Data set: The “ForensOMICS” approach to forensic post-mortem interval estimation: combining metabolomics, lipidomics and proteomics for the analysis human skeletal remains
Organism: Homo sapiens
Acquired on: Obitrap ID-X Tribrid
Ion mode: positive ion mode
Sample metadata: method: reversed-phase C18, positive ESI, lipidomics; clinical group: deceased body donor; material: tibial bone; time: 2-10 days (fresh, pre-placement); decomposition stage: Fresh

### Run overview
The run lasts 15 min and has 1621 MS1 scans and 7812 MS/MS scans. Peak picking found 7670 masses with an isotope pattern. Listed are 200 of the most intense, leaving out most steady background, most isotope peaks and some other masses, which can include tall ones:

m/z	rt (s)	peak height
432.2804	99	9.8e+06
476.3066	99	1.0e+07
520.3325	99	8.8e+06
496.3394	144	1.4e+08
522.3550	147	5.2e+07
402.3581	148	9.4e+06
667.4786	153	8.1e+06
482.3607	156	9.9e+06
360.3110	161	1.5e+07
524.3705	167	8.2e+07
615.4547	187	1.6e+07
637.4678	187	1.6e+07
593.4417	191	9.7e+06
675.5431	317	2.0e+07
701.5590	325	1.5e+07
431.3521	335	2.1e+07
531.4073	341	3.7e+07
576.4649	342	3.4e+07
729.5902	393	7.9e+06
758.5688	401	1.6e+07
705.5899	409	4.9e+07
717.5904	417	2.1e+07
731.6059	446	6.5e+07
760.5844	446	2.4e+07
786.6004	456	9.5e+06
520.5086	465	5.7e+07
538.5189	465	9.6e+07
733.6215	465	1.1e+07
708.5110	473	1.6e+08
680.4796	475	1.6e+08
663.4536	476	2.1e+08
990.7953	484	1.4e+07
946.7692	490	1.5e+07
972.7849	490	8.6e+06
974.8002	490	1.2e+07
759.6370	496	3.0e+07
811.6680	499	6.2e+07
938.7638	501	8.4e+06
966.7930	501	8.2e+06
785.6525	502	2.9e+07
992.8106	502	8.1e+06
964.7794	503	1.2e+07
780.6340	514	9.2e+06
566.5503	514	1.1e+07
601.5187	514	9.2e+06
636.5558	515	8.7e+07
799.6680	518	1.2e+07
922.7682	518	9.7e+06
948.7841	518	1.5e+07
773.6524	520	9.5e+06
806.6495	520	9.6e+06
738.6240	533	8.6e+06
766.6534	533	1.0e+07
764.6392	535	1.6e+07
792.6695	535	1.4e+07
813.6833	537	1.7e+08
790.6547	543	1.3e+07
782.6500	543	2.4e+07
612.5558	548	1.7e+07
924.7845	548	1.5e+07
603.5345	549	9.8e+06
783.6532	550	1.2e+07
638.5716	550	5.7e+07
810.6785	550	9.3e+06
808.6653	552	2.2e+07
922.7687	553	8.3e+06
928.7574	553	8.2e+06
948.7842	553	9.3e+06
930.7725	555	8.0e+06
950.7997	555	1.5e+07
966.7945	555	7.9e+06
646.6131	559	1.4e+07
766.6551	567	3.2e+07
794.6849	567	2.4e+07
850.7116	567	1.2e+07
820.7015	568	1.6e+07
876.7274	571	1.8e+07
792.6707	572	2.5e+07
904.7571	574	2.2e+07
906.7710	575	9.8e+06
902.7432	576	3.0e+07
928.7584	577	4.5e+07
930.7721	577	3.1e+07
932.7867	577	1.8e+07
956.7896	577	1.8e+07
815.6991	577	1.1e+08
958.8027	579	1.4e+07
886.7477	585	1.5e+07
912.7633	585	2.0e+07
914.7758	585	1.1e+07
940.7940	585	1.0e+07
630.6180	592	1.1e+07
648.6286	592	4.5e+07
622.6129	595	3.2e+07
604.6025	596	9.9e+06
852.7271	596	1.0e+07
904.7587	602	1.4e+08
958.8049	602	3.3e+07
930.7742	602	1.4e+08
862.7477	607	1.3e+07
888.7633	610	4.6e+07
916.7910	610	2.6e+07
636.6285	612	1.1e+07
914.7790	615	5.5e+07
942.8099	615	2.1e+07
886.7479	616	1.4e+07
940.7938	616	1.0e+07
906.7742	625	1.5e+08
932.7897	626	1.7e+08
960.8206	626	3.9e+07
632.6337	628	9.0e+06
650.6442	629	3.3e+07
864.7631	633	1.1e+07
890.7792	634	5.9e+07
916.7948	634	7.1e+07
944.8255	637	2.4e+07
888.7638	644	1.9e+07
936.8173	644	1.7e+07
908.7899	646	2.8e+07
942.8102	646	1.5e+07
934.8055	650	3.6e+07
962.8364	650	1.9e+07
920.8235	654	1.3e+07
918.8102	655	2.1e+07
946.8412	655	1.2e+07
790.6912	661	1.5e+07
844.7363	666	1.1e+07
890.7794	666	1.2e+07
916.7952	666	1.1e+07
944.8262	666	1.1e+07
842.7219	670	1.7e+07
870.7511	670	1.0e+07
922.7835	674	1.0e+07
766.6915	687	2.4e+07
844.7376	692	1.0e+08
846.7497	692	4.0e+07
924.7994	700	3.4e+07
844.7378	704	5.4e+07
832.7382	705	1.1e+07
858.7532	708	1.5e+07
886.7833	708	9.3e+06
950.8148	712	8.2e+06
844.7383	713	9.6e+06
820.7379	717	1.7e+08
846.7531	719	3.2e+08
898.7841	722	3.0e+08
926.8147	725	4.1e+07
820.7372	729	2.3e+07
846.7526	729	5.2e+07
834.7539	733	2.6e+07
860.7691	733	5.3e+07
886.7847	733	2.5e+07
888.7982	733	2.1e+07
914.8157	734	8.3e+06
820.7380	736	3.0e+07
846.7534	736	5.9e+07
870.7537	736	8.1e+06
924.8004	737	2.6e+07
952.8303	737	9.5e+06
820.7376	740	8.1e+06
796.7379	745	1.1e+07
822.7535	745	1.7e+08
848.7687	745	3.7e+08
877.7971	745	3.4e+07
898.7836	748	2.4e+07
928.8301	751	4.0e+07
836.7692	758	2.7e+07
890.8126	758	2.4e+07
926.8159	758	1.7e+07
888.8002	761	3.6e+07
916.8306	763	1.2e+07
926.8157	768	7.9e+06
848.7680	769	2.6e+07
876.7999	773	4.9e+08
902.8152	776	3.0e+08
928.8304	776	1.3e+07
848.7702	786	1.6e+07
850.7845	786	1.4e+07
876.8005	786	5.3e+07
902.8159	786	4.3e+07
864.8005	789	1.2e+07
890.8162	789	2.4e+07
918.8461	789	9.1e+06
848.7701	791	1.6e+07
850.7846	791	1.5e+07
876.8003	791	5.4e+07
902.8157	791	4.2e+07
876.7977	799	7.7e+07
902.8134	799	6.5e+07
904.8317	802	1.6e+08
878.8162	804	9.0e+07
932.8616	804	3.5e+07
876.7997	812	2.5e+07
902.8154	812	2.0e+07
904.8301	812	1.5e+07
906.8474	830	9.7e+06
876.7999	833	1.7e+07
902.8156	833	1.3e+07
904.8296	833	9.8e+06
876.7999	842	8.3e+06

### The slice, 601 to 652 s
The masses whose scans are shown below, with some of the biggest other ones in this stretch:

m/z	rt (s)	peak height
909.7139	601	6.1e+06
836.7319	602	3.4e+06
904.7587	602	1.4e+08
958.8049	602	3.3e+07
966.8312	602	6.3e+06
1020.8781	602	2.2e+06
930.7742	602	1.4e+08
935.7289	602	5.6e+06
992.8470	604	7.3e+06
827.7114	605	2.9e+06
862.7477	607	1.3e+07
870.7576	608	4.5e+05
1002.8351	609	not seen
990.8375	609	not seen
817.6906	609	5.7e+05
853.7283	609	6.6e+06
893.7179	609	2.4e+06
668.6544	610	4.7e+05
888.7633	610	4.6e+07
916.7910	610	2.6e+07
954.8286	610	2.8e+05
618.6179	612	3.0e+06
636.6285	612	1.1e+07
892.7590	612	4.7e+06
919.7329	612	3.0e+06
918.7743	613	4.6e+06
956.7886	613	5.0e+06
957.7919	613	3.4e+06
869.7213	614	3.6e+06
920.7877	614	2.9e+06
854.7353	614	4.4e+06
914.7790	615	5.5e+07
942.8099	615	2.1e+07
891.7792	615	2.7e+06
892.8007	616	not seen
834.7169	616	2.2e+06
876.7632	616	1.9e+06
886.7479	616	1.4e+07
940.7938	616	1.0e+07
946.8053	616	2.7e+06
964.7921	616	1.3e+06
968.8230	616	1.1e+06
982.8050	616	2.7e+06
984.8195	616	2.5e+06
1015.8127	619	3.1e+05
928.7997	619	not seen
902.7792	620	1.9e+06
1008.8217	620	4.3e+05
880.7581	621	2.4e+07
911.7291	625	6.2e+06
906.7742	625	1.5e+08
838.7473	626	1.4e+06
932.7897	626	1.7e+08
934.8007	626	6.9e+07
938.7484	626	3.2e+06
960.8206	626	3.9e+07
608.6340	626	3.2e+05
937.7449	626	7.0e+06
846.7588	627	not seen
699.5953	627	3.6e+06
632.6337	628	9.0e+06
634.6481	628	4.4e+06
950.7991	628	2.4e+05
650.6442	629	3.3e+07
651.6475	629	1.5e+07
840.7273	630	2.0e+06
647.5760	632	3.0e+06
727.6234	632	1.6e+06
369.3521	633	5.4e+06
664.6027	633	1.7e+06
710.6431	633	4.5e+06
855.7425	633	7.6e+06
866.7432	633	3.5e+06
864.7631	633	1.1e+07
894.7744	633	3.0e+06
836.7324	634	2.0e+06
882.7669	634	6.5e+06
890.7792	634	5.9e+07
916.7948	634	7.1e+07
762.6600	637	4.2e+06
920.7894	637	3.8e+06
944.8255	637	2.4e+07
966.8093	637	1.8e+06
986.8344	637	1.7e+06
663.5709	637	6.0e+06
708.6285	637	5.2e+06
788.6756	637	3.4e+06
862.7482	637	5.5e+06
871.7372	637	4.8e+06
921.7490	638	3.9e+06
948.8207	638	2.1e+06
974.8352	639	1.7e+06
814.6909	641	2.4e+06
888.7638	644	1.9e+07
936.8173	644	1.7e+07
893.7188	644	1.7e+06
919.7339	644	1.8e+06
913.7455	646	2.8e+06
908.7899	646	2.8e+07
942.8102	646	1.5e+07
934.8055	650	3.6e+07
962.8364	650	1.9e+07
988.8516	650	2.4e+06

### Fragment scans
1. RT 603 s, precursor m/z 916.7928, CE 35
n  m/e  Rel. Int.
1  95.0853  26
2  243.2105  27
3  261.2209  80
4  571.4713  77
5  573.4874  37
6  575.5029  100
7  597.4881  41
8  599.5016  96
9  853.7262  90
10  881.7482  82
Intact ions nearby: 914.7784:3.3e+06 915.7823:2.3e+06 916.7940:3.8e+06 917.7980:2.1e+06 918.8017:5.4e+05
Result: Likely formula C57H102O7 ([M+NH4]+, ion C57H106NO7+). Class: Glycerolipids.
Peaks:
- m/z 853.7262 C55H97O6+
- m/z 599.5016 C39H67O4+
- m/z 575.5029 C37H67O4+
- m/z 573.4874 C37H65O4+
- m/z 571.4713 C37H63O4+
- m/z 261.2209 C18H29O+
- m/z 243.2105 C18H27+
- m/z 95.0853 C7H11+

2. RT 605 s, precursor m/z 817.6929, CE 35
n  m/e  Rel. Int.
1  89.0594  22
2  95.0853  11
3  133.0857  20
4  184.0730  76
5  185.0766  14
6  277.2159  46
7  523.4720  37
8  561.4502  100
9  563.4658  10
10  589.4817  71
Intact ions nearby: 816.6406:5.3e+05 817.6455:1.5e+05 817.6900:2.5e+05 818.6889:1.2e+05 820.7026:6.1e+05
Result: Low-mass fragments fit 133.0857 C6H13O3+, 95.0853 C7H11+, 89.0594 C4H9O2+.

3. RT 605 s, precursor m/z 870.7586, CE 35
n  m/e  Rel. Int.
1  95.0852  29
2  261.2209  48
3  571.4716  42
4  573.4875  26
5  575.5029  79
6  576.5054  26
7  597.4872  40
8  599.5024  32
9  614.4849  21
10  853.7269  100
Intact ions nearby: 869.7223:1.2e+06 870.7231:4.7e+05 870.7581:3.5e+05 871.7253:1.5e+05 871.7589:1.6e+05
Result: Low-mass fragments fit 95.0852 C7H11+. The spectrum may be mixed.

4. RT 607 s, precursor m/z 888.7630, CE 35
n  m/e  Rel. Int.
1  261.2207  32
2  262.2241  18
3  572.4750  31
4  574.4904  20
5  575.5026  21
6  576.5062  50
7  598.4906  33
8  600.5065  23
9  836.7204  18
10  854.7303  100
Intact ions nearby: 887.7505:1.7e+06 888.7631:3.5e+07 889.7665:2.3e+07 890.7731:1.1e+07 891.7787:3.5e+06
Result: The ion is C55H102NO7+.

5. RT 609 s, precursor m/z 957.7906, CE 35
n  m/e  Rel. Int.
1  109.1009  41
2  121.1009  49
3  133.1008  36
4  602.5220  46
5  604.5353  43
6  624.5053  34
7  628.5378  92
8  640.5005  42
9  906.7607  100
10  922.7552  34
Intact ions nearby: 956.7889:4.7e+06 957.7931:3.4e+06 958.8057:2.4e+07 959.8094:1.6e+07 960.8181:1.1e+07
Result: Best ion formula, uncertain: C59H106NO8+. The selected precursor is its M+1 isotope peak.

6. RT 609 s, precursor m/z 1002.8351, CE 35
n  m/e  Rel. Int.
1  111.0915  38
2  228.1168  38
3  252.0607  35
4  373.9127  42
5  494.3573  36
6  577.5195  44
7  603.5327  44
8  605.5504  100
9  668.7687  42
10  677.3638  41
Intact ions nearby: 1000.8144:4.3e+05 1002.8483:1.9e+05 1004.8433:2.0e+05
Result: Low-mass fragments fit 111.0915 C6H11N2+.

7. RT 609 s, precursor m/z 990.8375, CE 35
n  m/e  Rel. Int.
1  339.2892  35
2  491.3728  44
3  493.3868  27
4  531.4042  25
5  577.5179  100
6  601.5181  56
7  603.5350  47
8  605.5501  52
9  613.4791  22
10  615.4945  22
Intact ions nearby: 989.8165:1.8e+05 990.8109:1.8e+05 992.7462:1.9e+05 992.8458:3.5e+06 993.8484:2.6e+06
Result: No confident match or formula.

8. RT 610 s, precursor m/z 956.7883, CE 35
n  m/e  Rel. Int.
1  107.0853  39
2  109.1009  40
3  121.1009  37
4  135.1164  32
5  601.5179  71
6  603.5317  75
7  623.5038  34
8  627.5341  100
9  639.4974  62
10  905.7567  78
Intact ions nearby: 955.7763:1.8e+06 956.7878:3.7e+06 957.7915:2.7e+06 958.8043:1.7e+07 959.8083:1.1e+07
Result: Best ion formula, uncertain: C59H106NO8+. This scan alone may not settle the call.
Peaks:
- m/z 639.4974 C41H67O5+
- m/z 627.5341 C41H71O4+
- m/z 623.5038 C41H67O4+
- m/z 603.5317 C39H71O4+
- m/z 601.5179 C39H69O4+
- m/z 135.1164 C10H15+
- m/z 121.1009 C9H13+
- m/z 109.1009 C8H13+
- m/z 107.0853 C8H11+

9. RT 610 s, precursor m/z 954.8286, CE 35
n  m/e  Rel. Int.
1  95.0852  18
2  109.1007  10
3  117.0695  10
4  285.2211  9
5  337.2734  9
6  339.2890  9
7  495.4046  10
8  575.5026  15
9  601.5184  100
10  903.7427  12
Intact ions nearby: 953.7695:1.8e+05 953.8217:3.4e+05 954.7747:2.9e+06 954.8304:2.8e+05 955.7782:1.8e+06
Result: Low-mass fragments fit 117.0695 C9H9+, 109.1007 C8H13+, 95.0852 C7H11+. The spectrum may be mixed.

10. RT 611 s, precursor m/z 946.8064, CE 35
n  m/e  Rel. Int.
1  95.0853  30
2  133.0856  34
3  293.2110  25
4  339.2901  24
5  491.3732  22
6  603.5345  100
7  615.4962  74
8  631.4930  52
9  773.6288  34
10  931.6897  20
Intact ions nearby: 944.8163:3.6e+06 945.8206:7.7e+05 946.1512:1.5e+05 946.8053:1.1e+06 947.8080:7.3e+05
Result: Best ion formula, uncertain: C58H108NO8+.
Peaks:
- m/z 773.6288 C48H85O7+
- m/z 631.4930 C39H67O6+
- m/z 615.4962 C39H67O5+
- m/z 603.5345 C39H71O4+
- m/z 491.3732 C30H51O5+
- m/z 339.2901 C24H37N+•
- m/z 293.2110 C18H29O3+
- m/z 95.0853 C7H11+

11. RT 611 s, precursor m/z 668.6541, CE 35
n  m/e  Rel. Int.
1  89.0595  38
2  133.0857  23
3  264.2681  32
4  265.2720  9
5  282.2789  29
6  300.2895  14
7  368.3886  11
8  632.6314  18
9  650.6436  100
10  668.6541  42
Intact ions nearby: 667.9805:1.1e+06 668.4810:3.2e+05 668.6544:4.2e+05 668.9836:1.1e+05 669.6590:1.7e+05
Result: Tentatively the lipid Cer 42:0;O3 (C42H85NO4, [M+H]+). The spectrum may be mixed.
Peaks:
- m/z 668.6541 C42H86NO4+ (precursor)
- m/z 650.6436 C42H84NO3+ loss of H2O
- m/z 632.6314 C42H82NO2+ loss of 2 H2O
- m/z 368.3886 C24H50NO+
- m/z 300.2895 C18H38NO2+
- m/z 282.2789 C18H36NO+
- m/z 264.2681 C18H34N+

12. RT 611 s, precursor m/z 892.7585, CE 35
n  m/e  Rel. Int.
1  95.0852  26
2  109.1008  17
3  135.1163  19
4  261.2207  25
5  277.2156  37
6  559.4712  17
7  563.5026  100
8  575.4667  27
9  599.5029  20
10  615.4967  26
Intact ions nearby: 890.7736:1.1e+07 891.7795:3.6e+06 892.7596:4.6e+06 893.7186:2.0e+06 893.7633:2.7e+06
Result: Likely formula C54H98O8 ([M+NH4]+, ion C54H102NO8+). Class: Glycerolipids.
Peaks:
- m/z 575.4667 C36H63O5+
- m/z 563.5026 C36H67O4+
- m/z 559.4712 C36H63O4+
- m/z 277.2156 C18H29O2+
- m/z 261.2207 C18H29O+
- m/z 135.1163 C10H15+
- m/z 109.1008 C8H13+
- m/z 95.0852 C7H11+

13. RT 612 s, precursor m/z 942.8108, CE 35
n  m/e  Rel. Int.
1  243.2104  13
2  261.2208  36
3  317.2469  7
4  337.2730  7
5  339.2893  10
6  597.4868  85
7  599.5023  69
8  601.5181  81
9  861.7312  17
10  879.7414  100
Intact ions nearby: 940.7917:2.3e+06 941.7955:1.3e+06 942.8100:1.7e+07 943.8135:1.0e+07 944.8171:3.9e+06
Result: Likely formula C59H104O7 ([M+NH4]+, ion C59H108NO7+).
Peaks:
- m/z 879.7414 C57H99O6+
- m/z 861.7312 C57H97O5+
- m/z 601.5181 C39H69O4+
- m/z 599.5023 C39H67O4+
- m/z 597.4868 C39H65O4+
- m/z 339.2893 C21H39O3+
- m/z 337.2730 C21H37O3+
- m/z 317.2469 C21H33O2+
- m/z 261.2208 C18H29O+
- m/z 243.2104 C18H27+

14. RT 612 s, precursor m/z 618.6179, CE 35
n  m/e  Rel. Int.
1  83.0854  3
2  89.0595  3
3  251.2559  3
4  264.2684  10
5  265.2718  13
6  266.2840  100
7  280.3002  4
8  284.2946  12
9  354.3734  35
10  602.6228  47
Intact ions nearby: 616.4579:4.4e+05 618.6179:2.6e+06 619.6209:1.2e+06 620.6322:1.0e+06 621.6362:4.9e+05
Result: Best ion formula, uncertain: C41H80NO2+.
Peaks:
- m/z 354.3734 C23H48NO+
- m/z 284.2946 C18H38NO+
- m/z 280.3002 C19H38N+
- m/z 266.2840 C18H36N+
- m/z 264.2684 C18H34N+

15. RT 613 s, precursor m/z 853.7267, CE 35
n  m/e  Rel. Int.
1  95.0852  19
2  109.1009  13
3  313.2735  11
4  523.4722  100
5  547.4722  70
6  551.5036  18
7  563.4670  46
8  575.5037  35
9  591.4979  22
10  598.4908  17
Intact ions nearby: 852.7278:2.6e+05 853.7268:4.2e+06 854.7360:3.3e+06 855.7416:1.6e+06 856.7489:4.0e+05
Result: Appears at about the same time as scan 1, which has this ion among its fragments, so it may be a piece broken off in the ion source. Without that clue: Best ion formula, uncertain: C55H97O6+.
Peaks:
- m/z 591.4979 C37H67O5+
- m/z 575.5037 C37H67O4+
- m/z 563.4670 C35H63O5+
- m/z 551.5036 C35H67O4+
- m/z 547.4722 C35H63O4+
- m/z 523.4722 C33H63O4+
- m/z 313.2735 C19H37O3+
- m/z 109.1009 C8H13+
- m/z 95.0852 C7H11+

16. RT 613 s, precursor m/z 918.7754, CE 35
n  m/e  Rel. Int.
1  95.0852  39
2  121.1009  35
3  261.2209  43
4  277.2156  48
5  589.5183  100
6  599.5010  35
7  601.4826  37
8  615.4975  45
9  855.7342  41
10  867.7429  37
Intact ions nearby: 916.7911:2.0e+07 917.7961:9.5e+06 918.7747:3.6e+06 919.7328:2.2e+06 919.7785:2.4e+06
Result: Best ion formula, uncertain: C56H104NO8+.
Peaks:
- m/z 615.4975 C39H67O5+
- m/z 601.4826 C38H65O5+
- m/z 599.5010 C39H67O4+
- m/z 589.5183 C38H69O4+
- m/z 277.2156 C18H29O2+
- m/z 261.2209 C18H29O+
- m/z 121.1009 C9H13+
- m/z 95.0852 C7H11+

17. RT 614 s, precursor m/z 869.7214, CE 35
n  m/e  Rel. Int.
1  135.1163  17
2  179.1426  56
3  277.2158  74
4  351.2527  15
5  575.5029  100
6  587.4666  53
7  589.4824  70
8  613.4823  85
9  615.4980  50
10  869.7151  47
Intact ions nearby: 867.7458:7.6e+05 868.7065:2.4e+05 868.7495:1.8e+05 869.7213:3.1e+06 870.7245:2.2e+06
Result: Best ion formula, uncertain: C55H97O7+.
Peaks:
- m/z 869.7151 C55H97O7+ (precursor)
- m/z 615.4980 C39H67O5+
- m/z 613.4823 C39H65O5+
- m/z 589.4824 C37H65O5+
- m/z 587.4666 C37H63O5+
- m/z 575.5029 C37H67O4+
- m/z 351.2527 C21H35O4+
- m/z 277.2158 C18H29O2+
- m/z 179.1426 C12H19O+
- m/z 135.1163 C10H15+

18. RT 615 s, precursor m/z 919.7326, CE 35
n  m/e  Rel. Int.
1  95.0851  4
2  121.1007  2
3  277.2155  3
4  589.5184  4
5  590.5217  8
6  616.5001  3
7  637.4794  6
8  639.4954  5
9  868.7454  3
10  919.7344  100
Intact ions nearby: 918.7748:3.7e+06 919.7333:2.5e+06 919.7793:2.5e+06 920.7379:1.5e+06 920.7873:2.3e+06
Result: Best ion formula, uncertain: C57H100NaO7+.
Peaks:
- m/z 919.7344 C57H100NaO7+ (precursor)
- m/z 589.5184 C38H69O4+
- m/z 277.2155 C18H29O2+
- m/z 121.1007 C9H13+
- m/z 95.0851 C7H11+

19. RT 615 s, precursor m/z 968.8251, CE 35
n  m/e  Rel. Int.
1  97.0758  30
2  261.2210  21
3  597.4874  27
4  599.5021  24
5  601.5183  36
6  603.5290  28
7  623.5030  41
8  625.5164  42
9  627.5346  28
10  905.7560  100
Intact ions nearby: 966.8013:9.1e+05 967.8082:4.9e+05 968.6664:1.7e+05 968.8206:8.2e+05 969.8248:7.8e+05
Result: Low-mass fragments fit 97.0758 C5H9N2+.

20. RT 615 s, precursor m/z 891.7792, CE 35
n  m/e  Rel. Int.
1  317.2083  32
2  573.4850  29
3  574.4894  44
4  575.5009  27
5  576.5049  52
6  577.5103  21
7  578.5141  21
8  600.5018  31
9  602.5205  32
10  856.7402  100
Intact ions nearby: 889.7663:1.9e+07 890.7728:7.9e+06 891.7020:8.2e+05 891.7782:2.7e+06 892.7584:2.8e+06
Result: Best ion formula, uncertain: C55H104NO7+. The selected precursor is its M+1 isotope peak.

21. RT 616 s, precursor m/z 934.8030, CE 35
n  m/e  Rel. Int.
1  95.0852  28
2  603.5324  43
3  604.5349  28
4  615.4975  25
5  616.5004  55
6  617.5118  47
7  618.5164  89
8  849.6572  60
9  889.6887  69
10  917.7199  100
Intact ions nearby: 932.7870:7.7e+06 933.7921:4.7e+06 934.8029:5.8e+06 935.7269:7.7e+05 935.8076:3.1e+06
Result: Best ion formula, uncertain: C57H108NO8+. This scan alone may not settle the call.

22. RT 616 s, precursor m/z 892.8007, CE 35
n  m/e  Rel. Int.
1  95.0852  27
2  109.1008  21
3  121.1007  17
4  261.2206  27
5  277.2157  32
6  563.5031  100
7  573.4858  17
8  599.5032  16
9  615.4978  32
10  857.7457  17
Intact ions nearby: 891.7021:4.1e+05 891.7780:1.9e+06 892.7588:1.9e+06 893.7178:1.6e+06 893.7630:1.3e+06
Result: Low-mass fragments fit 121.1007 C9H13+, 109.1008 C8H13+, 95.0852 C7H11+.

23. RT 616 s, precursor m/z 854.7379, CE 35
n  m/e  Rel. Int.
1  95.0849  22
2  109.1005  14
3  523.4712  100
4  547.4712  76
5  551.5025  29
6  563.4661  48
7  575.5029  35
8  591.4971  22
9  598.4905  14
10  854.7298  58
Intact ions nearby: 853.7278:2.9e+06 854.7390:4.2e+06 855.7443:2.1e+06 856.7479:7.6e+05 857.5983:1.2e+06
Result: Low-mass fragments fit 109.1005 C8H13+, 95.0849 C7H11+.

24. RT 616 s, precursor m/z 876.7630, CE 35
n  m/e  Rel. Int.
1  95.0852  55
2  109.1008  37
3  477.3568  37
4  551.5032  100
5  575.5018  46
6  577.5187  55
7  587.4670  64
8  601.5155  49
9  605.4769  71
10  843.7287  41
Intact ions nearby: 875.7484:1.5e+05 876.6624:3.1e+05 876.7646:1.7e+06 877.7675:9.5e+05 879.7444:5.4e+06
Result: Best ion formula, uncertain: C54H102NO7+.
Peaks:
- m/z 843.7287 C53H97NO6+•
- m/z 605.4769 C37H65O6+
- m/z 601.5155 C39H69O4+
- m/z 577.5187 C37H69O4+
- m/z 575.5018 C37H67O4+
- m/z 551.5032 C35H67O4+
- m/z 477.3568 C29H49O5+
- m/z 109.1008 C8H13+
- m/z 95.0852 C7H11+

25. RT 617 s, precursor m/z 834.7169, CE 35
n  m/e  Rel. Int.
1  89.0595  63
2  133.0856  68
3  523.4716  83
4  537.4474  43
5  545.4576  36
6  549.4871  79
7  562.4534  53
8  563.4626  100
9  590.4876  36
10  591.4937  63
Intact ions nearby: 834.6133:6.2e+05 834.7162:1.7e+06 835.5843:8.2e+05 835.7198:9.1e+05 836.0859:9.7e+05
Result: Best ion formula, uncertain: C51H96NO7+.
Peaks:
- m/z 590.4876 C37H66O5+•
- m/z 549.4871 C35H65O4+
- m/z 523.4716 C33H63O4+

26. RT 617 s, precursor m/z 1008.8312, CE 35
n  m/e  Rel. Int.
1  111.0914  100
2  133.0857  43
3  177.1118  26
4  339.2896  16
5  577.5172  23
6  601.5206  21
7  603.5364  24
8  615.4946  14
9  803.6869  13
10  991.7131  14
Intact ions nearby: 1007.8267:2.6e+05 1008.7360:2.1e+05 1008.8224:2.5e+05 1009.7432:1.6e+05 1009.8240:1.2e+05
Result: Low-mass fragments fit 133.0857 C6H13O3+, 111.0914 C6H11N2+.

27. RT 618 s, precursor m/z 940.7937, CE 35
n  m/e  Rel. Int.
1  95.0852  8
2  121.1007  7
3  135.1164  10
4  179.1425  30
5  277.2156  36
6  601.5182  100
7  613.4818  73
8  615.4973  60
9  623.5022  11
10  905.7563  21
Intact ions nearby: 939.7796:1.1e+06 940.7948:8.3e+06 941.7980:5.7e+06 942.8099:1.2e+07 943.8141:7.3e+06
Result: Best ion formula, uncertain: C59H106NO7+.
Peaks:
- m/z 905.7563 C59H101O6+ loss of H2O + NH3
- m/z 623.5022 C41H67O4+
- m/z 615.4973 C39H67O5+
- m/z 613.4818 C39H65O5+
- m/z 601.5182 C39H69O4+
- m/z 277.2156 C18H29O2+
- m/z 179.1425 C12H19O+
- m/z 135.1164 C10H15+
- m/z 121.1007 C9H13+
- m/z 95.0852 C7H11+

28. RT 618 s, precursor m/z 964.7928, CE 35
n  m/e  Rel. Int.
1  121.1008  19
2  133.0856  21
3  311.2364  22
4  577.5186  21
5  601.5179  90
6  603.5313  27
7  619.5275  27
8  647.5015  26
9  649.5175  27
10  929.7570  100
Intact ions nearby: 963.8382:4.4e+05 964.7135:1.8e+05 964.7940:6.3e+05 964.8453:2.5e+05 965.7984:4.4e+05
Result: Best ion formula, uncertain: C59H107NNaO7+. Another ion of the same compound would help confirm this.
Peaks:
- m/z 649.5175 C41H70NaO4+
- m/z 647.5015 C41H68NaO4+
- m/z 601.5179 C39H69O4+
- m/z 577.5186 C37H69O4+
- m/z 311.2364 C22H31O+
- m/z 121.1008 C9H13+

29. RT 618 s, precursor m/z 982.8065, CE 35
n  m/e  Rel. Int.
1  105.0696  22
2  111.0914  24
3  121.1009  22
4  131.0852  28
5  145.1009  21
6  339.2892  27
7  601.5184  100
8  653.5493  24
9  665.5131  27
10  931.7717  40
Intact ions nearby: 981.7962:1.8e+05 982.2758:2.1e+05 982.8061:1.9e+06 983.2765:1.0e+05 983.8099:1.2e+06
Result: Best ion formula, uncertain: C59H109NNaO8+. Another ion of the same compound would help confirm this.
Peaks:
- m/z 653.5493 C43H73O4+
- m/z 601.5184 C39H69O4+
- m/z 339.2892 C21H39O3+
- m/z 145.1009 C11H13+
- m/z 131.0852 C10H11+
- m/z 121.1009 C9H13+
- m/z 105.0696 C8H9+

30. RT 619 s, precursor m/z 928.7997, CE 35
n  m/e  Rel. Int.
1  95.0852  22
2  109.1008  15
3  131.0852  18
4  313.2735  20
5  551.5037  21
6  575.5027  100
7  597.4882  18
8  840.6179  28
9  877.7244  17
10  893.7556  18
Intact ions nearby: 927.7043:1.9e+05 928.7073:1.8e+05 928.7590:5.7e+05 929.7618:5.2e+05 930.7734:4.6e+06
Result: Low-mass fragments fit 131.0852 C10H11+, 109.1008 C8H13+, 95.0852 C7H11+.

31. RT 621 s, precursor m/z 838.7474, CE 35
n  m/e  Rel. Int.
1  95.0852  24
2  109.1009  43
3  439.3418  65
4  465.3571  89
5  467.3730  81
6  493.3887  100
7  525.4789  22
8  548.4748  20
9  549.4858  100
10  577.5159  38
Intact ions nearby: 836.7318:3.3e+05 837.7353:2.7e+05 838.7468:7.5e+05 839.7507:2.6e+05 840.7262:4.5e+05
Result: Best ion formula, uncertain: C51H100NO7+.
Peaks:
- m/z 577.5159 C37H69O4+
- m/z 549.4858 C35H65O4+
- m/z 467.3730 C28H51O5+
- m/z 439.3418 C26H47O5+
- m/z 109.1009 C8H13+
- m/z 95.0852 C7H11+

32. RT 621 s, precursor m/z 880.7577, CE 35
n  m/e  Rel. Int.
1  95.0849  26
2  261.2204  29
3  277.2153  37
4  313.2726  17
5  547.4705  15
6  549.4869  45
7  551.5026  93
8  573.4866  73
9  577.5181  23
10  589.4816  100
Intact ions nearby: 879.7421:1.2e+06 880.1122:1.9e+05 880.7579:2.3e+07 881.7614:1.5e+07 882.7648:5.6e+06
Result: Best ion formula, uncertain: C53H102NO8+. Class: Glycerolipids.
Peaks:
- m/z 577.5181 C37H69O4+
- m/z 551.5026 C35H67O4+
- m/z 549.4869 C35H65O4+
- m/z 547.4705 C35H63O4+
- m/z 313.2726 C19H37O3+
- m/z 277.2153 C18H29O2+
- m/z 261.2204 C18H29O+
- m/z 95.0849 C7H11+

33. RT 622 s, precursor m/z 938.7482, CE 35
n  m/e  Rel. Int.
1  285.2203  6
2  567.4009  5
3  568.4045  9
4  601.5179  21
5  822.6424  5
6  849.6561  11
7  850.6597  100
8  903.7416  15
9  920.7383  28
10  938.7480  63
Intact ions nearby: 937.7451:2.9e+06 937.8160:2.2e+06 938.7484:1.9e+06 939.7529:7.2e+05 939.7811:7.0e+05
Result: Best ion formula, uncertain: C57H102NaO8+. The selected precursor is its M+1 isotope peak.

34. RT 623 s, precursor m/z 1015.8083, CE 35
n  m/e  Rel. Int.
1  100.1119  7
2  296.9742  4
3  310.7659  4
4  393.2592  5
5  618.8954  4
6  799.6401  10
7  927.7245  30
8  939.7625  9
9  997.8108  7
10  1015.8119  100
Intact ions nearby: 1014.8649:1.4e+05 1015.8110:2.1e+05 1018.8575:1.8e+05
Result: Low-mass fragments fit 100.1119 C6H14N+.

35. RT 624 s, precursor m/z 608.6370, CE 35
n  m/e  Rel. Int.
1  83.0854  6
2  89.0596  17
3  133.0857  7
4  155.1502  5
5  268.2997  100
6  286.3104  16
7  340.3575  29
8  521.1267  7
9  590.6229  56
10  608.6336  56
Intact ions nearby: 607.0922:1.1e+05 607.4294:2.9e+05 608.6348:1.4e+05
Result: Low-mass fragments fit 133.0857 C6H13O3+, 89.0596 C4H9O2+, 83.0854 C6H11+.

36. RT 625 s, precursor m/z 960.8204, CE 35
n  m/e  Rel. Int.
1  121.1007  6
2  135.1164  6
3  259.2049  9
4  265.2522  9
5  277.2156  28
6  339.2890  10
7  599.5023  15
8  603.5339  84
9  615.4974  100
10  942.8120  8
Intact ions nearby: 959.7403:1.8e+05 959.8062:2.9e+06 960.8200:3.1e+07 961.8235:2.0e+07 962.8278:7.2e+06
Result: Best ion formula, uncertain: C59H110NO8+.
Peaks:
- m/z 942.8120 C59H108NO7+ loss of H2O
- m/z 615.4974 C39H67O5+
- m/z 603.5339 C39H71O4+
- m/z 599.5023 C39H67O4+
- m/z 339.2890 C21H39O3+
- m/z 277.2156 C18H29O2+
- m/z 265.2522 C18H33O+
- m/z 259.2049 C18H27O+
- m/z 135.1164 C10H15+
- m/z 121.1007 C9H13+

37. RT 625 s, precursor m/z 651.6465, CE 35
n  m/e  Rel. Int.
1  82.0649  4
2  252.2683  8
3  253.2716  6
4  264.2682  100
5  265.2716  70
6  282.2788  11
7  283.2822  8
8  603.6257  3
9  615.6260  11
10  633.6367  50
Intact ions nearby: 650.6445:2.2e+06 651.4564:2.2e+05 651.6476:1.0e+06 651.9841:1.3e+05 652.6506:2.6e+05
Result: The ion is C42H84NO3+. The selected precursor is its M+1 isotope peak.

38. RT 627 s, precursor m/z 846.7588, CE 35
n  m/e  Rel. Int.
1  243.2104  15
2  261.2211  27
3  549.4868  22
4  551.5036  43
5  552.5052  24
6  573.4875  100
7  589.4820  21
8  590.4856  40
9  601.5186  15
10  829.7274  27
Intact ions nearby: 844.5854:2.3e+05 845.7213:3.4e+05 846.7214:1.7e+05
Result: No confident match or formula.

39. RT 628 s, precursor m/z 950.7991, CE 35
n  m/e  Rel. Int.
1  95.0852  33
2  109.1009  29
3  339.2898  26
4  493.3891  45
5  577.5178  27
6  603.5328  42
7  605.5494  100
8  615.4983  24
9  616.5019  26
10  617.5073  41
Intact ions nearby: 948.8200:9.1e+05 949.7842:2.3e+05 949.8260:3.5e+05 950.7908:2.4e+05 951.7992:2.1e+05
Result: Low-mass fragments fit 109.1009 C8H13+, 95.0852 C7H11+.

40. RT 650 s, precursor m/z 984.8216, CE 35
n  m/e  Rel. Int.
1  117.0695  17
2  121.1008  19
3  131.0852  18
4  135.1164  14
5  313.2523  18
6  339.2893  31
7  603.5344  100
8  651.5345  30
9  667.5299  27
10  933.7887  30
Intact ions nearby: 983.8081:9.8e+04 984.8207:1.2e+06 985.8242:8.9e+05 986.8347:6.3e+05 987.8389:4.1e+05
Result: Best ion formula, uncertain: C59H111NNaO8+. Another ion of the same compound would help confirm this.
Peaks:
- m/z 603.5344 C39H71O4+
- m/z 339.2893 C21H39O3+
- m/z 313.2523 C22H33O+
- m/z 135.1164 C10H15+
- m/z 131.0852 C10H11+
- m/z 121.1008 C9H13+
- m/z 117.0695 C9H9+

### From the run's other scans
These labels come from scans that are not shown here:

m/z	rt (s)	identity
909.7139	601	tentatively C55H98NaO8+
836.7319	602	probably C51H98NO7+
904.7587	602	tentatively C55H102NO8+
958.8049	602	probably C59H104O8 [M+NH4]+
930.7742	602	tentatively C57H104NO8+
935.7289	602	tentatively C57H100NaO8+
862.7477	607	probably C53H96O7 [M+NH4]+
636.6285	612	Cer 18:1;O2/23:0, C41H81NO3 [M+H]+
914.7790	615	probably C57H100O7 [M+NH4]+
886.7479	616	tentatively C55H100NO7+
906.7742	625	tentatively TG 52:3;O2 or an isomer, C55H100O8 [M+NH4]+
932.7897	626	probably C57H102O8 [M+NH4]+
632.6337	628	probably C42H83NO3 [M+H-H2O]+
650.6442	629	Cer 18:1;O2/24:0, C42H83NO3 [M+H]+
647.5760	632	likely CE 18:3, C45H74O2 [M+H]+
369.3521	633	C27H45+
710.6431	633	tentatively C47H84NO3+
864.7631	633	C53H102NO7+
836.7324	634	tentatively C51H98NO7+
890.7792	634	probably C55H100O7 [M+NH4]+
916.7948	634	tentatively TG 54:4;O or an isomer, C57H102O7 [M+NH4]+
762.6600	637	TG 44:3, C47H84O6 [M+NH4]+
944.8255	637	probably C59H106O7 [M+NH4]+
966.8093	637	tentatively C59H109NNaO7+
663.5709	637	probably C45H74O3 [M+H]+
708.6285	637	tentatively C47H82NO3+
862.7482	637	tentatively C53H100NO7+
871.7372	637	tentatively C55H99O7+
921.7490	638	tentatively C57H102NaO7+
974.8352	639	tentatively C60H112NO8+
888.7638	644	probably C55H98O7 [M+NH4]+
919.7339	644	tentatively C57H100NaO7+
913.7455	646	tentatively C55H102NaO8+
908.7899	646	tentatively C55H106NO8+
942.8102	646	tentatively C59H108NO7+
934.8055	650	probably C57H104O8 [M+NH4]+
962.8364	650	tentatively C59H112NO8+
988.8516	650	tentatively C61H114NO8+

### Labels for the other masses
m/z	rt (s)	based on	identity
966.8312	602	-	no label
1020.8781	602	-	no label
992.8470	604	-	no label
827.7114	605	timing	probably [M+H-H2O]+ of the molecule that gives 862.7477 (C53H96O7)
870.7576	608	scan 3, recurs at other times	no label (perhaps background, or a peak's tail)
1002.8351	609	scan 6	no label
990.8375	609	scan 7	no label
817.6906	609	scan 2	no label
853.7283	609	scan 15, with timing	C55H97O6+, probably an in-source fragment of the molecule that gives 916.7910 (C57H102O7)
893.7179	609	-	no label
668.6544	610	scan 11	tentatively Cer 42:0;O3, C42H85NO4 [M+H]+ (the spectrum may be mixed)
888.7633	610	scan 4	probably C55H102NO7+
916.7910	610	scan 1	probably C57H102O7 [M+NH4]+
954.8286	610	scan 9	no label
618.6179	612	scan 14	tentatively C41H80NO2+
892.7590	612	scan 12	probably C54H98O8 [M+NH4]+
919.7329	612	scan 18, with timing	probably [M+Na]+ of the molecule that gives 914.7790 (C57H100O7)
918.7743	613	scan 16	tentatively C56H104NO8+
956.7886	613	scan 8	tentatively C59H106NO8+
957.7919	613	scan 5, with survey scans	probably an isotope peak of 956.7886
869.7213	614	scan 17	tentatively C55H97O7+
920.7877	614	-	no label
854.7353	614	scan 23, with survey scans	probably an isotope peak of 853.7283
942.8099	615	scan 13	probably C59H104O7 [M+NH4]+
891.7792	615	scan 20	perhaps an isotope peak of C55H104NO7+
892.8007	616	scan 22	no label
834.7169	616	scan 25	tentatively C51H96NO7+
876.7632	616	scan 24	tentatively C54H102NO7+
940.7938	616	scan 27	tentatively C59H106NO7+
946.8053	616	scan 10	tentatively C58H108NO8+
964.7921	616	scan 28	tentatively C59H107NNaO7+
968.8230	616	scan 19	no label
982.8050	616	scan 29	tentatively C59H109NNaO8+
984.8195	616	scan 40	tentatively C59H111NNaO8+
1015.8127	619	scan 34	no label
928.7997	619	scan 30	no label
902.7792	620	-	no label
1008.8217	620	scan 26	no label
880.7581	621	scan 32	tentatively C53H102NO8+
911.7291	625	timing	probably [M+Na]+ of the molecule that gives 906.7742 (tentatively TG 52:3;O2 or an isomer)
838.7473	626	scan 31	tentatively C51H100NO7+
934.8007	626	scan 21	tentatively C57H108NO8+
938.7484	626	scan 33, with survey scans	probably an isotope peak of 937.7449
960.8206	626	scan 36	tentatively C59H110NO8+
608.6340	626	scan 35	no label
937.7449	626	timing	probably [M+Na]+ of the molecule that gives 932.7897 (C57H102O8)
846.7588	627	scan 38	no label
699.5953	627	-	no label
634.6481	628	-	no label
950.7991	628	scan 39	no label
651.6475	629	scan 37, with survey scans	probably an isotope peak of 650.6442
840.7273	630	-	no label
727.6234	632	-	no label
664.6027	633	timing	probably [M+NH4]+ of the molecule that gives 647.5760 (likely CE 18:3)
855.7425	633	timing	probably [M+H-H2O]+ of the molecule that gives 890.7792 (C55H100O7)
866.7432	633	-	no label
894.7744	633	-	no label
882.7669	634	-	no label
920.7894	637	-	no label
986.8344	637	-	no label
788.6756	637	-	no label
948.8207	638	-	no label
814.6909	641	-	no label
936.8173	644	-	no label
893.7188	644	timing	probably [M+Na]+ of the molecule that gives 888.7638 (C55H98O7)

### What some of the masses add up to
- At 607 s, 2 masses probably come from one molecule, C53H96O7: 862.7477 [M+NH4]+ and 827.7114 [M+H-H2O]+.
- At 610 s, 2 masses probably come from one molecule, C57H102O7: 916.7910 [M+NH4]+ and 853.7283 fragment.
- At 615 s, 2 masses probably come from one molecule, C57H100O7: 914.7790 [M+NH4]+ and 919.7329 [M+Na]+.
- At 625 s, 2 masses probably come from one molecule, tentatively TG 52:3;O2 or an isomer (C55H100O8): 906.7742 [M+NH4]+ and 911.7291 [M+Na]+.
- At 626 s, 2 masses probably come from one molecule, C57H102O8: 932.7897 [M+NH4]+ and 937.7449 [M+Na]+.
- At 632 s, 2 masses probably come from one molecule, likely CE 18:3 (C45H74O2): 647.5760 [M+H]+ and 664.6027 [M+NH4]+.
- At 634 s, 2 masses probably come from one molecule, C55H100O7: 890.7792 [M+NH4]+ and 855.7425 [M+H-H2O]+.
- At 644 s, 2 masses probably come from one molecule, C55H98O7: 888.7638 [M+NH4]+ and 893.7188 [M+Na]+.